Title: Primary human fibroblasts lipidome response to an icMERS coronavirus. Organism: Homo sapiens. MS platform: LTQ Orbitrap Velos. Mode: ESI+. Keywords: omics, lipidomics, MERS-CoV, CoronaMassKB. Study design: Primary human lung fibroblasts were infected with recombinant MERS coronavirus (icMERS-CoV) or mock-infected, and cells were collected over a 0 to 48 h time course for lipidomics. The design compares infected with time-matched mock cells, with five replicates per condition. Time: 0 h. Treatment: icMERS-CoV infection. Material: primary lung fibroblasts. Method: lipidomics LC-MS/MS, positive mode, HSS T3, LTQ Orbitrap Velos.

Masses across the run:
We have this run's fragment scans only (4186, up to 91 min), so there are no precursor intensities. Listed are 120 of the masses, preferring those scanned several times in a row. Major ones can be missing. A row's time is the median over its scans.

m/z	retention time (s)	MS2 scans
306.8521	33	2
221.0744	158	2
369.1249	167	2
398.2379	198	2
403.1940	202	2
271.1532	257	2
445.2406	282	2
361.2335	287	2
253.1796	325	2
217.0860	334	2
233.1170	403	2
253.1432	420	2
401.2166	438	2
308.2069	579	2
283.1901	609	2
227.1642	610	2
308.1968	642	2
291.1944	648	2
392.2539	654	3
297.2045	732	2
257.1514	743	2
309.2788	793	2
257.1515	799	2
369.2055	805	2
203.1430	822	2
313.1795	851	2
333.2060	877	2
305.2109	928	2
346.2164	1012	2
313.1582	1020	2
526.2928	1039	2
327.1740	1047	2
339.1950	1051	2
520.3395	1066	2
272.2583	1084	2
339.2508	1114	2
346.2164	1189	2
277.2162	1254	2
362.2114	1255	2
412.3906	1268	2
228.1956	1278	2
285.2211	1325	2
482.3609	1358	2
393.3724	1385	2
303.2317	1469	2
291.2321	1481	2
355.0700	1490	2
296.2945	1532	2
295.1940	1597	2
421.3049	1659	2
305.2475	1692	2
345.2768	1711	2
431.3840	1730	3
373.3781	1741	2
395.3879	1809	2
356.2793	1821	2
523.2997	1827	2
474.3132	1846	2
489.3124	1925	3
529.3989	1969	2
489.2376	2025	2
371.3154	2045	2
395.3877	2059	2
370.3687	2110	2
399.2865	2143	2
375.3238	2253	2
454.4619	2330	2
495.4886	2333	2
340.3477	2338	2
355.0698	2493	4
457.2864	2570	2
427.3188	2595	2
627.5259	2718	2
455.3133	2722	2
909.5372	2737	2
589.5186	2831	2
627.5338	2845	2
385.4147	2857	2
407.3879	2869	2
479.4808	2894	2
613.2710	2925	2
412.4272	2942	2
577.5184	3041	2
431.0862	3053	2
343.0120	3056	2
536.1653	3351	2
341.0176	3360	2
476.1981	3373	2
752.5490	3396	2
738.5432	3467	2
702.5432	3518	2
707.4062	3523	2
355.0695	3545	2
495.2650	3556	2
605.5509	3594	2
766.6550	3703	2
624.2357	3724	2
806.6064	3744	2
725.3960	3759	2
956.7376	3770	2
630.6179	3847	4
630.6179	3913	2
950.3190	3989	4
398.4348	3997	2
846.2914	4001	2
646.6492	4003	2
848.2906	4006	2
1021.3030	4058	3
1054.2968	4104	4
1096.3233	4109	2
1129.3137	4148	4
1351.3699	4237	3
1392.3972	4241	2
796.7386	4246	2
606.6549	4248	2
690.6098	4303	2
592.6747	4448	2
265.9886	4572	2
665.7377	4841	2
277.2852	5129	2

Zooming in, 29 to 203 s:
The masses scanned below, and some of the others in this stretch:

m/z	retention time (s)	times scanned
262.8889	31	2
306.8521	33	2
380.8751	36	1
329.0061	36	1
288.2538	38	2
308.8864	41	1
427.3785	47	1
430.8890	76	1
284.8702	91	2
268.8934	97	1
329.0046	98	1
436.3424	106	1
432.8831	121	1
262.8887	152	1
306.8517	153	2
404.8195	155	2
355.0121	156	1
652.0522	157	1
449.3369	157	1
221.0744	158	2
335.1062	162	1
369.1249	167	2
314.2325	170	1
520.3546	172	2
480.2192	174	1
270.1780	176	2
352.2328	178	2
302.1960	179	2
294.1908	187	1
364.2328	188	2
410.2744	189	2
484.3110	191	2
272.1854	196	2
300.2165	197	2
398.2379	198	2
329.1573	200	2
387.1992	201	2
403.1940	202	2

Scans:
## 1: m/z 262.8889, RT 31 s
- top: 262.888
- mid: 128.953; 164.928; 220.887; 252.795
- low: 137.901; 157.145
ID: Likely inorganic or metal-containing ion. Estimated probability 0.80.

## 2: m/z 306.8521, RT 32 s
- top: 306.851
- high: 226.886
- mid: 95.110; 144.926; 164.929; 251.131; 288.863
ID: Likely inorganic or metal-containing ion. A better scan would help confirm this. Estimated probability 0.78.

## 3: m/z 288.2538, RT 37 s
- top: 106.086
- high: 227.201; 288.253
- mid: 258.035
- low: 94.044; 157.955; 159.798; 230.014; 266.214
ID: [M+H]+ of C16H33NO3; a weak lead is Lauryl diethanolamide, CCCCCCCCCCCC(=O)N(CCO)CCO or something close to it. Estimated probability 0.61. Class: Fatty Acyls.
Assigned peaks:
  106.086 = C4H12NO2+
  227.201 = C14H27O2+ (loss of C2H7NO)
  288.253 = precursor

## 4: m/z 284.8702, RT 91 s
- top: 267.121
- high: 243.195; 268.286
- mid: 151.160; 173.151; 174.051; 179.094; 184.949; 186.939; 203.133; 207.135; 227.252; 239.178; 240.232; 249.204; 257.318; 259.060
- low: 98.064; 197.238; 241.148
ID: Likely inorganic or metal-containing ion. A better scan would help confirm this. Estimated probability 0.78.

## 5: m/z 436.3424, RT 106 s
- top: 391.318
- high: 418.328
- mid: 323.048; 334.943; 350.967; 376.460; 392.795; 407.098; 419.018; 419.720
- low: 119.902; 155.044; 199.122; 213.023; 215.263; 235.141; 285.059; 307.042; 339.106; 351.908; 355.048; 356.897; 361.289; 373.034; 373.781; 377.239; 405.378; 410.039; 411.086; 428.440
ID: Ion formula probably C26H46NO4+.

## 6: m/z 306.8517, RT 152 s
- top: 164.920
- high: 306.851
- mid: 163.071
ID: Likely inorganic or metal-containing ion. Estimated probability 0.65.

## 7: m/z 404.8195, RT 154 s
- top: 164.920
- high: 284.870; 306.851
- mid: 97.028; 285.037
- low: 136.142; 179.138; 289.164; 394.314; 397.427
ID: Likely inorganic or metal-containing ion. Estimated probability 0.80.

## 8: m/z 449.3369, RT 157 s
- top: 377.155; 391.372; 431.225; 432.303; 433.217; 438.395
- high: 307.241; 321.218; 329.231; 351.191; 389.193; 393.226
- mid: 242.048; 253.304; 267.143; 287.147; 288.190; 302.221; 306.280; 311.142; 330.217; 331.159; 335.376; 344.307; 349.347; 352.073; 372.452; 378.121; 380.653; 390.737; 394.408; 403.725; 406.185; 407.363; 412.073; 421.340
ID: Ion formula probably C26H45N2O4+. Some main peaks are unassigned, so the spectrum may be mixed.

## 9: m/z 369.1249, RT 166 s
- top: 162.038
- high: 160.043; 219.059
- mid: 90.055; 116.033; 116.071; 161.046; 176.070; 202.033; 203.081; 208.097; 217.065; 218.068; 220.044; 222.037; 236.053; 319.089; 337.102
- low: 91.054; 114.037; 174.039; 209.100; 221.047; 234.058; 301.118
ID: Small ions: 116.071 C5H10NO2+, 90.055 C3H8NO2+. No formula scored well. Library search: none.

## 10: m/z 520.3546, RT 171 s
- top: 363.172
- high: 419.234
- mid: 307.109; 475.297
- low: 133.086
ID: C30H51NO4P+; most likely C30H47O4P as [M+NH4]+. No structure assigned. Estimated probability 0.75.
Ranked candidates for C30H47O4P [M+NH4]+:
  37% bis(2,4-ditert-butylphenyl) ethyl phosphate, CCOP(=O)(Oc1ccc(C(C)(C)C)cc1C(C)(C)C)Oc1ccc(C(C)(C)C)cc1C(C)(C)C
  63% none of these
Assigned peaks:
  307.109 = C16H20O4P+
  363.172 = C20H28O4P+
  419.234 = C24H36O4P+
  475.297 = C28H44O4P+ (loss of C2H7N)

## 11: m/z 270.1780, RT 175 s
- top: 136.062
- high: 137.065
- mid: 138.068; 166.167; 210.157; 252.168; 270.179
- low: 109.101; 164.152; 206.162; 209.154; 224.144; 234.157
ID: Precursor loses C2H4O2 to 210.157. No formula scored well. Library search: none.

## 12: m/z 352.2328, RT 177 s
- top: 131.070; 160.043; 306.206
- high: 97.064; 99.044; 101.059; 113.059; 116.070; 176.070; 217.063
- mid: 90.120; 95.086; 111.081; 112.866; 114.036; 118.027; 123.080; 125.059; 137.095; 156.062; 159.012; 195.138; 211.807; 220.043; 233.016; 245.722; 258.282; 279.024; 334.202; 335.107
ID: Ion formula C16H34NO7+; adduct and structure open. A better scan would help confirm this. Estimated probability 0.96.
Assigned peaks:
  95.086 = C7H11+
  97.064 = C6H9O+
  99.044 = C5H7O2+
  101.059 = C5H9O2+
  111.081 = C7H11O+
  113.059 = C6H9O2+
  123.080 = C8H11O+
  125.059 = C7H9O2+
  131.070 = C6H11O3+
  137.095 = C9H13O+
  176.070 = C10H10NO2+

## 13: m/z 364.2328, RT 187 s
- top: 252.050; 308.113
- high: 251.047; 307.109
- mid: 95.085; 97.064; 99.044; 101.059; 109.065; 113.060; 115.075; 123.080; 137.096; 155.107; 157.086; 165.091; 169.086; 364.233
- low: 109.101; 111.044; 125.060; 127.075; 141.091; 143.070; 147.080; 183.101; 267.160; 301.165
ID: Ion formula probably C17H34NO7+. Some main peaks are unassigned, so the spectrum may be mixed.

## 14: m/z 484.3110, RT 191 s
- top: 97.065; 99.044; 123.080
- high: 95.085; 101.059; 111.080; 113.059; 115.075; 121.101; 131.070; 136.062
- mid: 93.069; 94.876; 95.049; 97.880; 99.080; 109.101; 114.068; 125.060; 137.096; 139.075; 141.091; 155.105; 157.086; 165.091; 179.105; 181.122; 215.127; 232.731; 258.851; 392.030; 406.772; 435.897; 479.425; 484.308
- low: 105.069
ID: C22H46NO10+; most likely C22H42O10 as [M+NH4]+. No structure assigned. Estimated probability 0.72.
Assigned peaks:
  93.069 = C7H9+
  95.049 = C6H7O+
  95.085 = C7H11+
  97.065 = C6H9O+
  99.044 = C5H7O2+
  99.080 = C6H11O+
  101.059 = C5H9O2+
  105.069 = C8H9+
  109.101 = C8H13+
  111.080 = C7H11O+
  113.059 = C6H9O2+
  115.075 = C6H11O2+
  121.101 = C9H13+
  123.080 = C8H11O+
  125.060 = C7H9O2+
  131.070 = C6H11O3+
  137.096 = C9H13O+
  139.075 = C8H11O2+
  141.091 = C8H13O2+
  157.086 = C8H13O3+
  165.091 = C10H13O2+
  181.122 = C11H17O2+
  215.127 = C11H19O4+
  484.308 = precursor

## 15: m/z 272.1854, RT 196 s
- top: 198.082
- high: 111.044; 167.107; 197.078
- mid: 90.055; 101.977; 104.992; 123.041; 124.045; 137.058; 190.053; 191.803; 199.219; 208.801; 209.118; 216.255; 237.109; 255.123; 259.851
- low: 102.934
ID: Ion formula probably C14H26NO4+. A better scan would help confirm this.

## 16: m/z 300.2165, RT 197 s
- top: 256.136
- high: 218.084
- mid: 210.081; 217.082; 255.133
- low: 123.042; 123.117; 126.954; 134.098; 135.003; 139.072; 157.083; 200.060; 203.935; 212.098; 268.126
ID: Ion formula probably C16H30NO4+. A better scan would help confirm this. Some main peaks are unassigned, so the spectrum may be mixed.

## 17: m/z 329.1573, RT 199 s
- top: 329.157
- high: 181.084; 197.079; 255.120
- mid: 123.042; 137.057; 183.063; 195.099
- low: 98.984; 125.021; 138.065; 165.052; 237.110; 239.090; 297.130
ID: Ion formula probably C14H26NaO7+. A better scan would help confirm this. Estimated probability 0.70.
Assigned peaks:
  123.042 = C5H8NaO2+
  125.021 = C4H6NaO3+
  137.057 = C6H10NaO2+
  181.084 = C8H14NaO3+
  183.063 = C7H12NaO4+
  195.099 = C9H16NaO3+
  197.079 = C8H14NaO4+
  237.110 = C11H18NaO4+ (loss of C3H8O3)
  255.120 = C11H20NaO5+ (loss of C3H6O2)
  329.157 = precursor

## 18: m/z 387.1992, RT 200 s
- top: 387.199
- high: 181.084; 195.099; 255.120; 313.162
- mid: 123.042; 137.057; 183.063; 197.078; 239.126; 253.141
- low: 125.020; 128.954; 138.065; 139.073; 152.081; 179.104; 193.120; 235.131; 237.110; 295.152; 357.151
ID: C17H32NaO8+; most likely C17H32O8 as [M+Na]+. No structure assigned. Estimated probability 0.86.
Assigned peaks:
  123.042 = C5H8NaO2+
  137.057 = C6H10NaO2+
  139.073 = C6H12NaO2+
  181.084 = C8H14NaO3+
  183.063 = C7H12NaO4+
  195.099 = C9H16NaO3+
  197.078 = C8H14NaO4+
  239.126 = C11H20NaO4+
  253.141 = C12H22NaO4+
  255.120 = C11H20NaO5+
  295.152 = C14H24NaO5+ (loss of C3H8O3)
  313.162 = C14H26NaO6+ (loss of C3H6O2)
  387.199 = precursor

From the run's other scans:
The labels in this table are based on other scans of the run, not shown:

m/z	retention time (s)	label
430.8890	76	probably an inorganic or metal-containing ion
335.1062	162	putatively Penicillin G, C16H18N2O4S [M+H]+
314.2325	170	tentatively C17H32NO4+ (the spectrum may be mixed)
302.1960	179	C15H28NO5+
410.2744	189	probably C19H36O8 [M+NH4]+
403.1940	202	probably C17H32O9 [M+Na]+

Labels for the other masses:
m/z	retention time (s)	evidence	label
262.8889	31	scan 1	probably an inorganic or metal-containing ion
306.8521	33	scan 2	probably an inorganic or metal-containing ion
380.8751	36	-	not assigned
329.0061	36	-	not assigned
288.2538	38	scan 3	tentatively Lauryl diethanolamide or an isomer, C16H33NO3 [M+H]+, usually a lab contaminant
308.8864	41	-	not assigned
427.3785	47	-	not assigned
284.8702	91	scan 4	probably an inorganic or metal-containing ion
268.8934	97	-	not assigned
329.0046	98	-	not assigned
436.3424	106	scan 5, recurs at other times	tentatively C26H46NO4+ (perhaps background, or a peak's tail)
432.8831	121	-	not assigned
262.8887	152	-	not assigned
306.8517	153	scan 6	probably an inorganic or metal-containing ion
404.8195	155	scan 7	probably an inorganic or metal-containing ion
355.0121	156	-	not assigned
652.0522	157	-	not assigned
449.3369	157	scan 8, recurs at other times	tentatively C26H45N2O4+ (the spectrum may be mixed) (perhaps background, or a peak's tail)
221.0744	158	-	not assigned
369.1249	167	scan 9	not assigned
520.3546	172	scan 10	probably C30H47O4P [M+NH4]+
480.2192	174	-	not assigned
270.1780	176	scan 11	not assigned
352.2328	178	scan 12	probably C16H34NO7+
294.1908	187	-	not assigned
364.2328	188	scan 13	tentatively C17H34NO7+ (the spectrum may be mixed)
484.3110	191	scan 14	probably C22H42O10 [M+NH4]+
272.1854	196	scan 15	tentatively C14H26NO4+
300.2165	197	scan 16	tentatively C16H30NO4+ (the spectrum may be mixed)
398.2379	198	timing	probably [M+NH4]+ of the molecule that gives 403.1940 (C17H32O9)
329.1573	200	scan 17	tentatively C14H26NaO7+
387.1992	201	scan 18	probably C17H32O8 [M+Na]+

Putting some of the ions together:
- At 202 s, 2 masses probably come from one molecule, C17H32O9: 403.1940 [M+Na]+ and 398.2379 [M+NH4]+.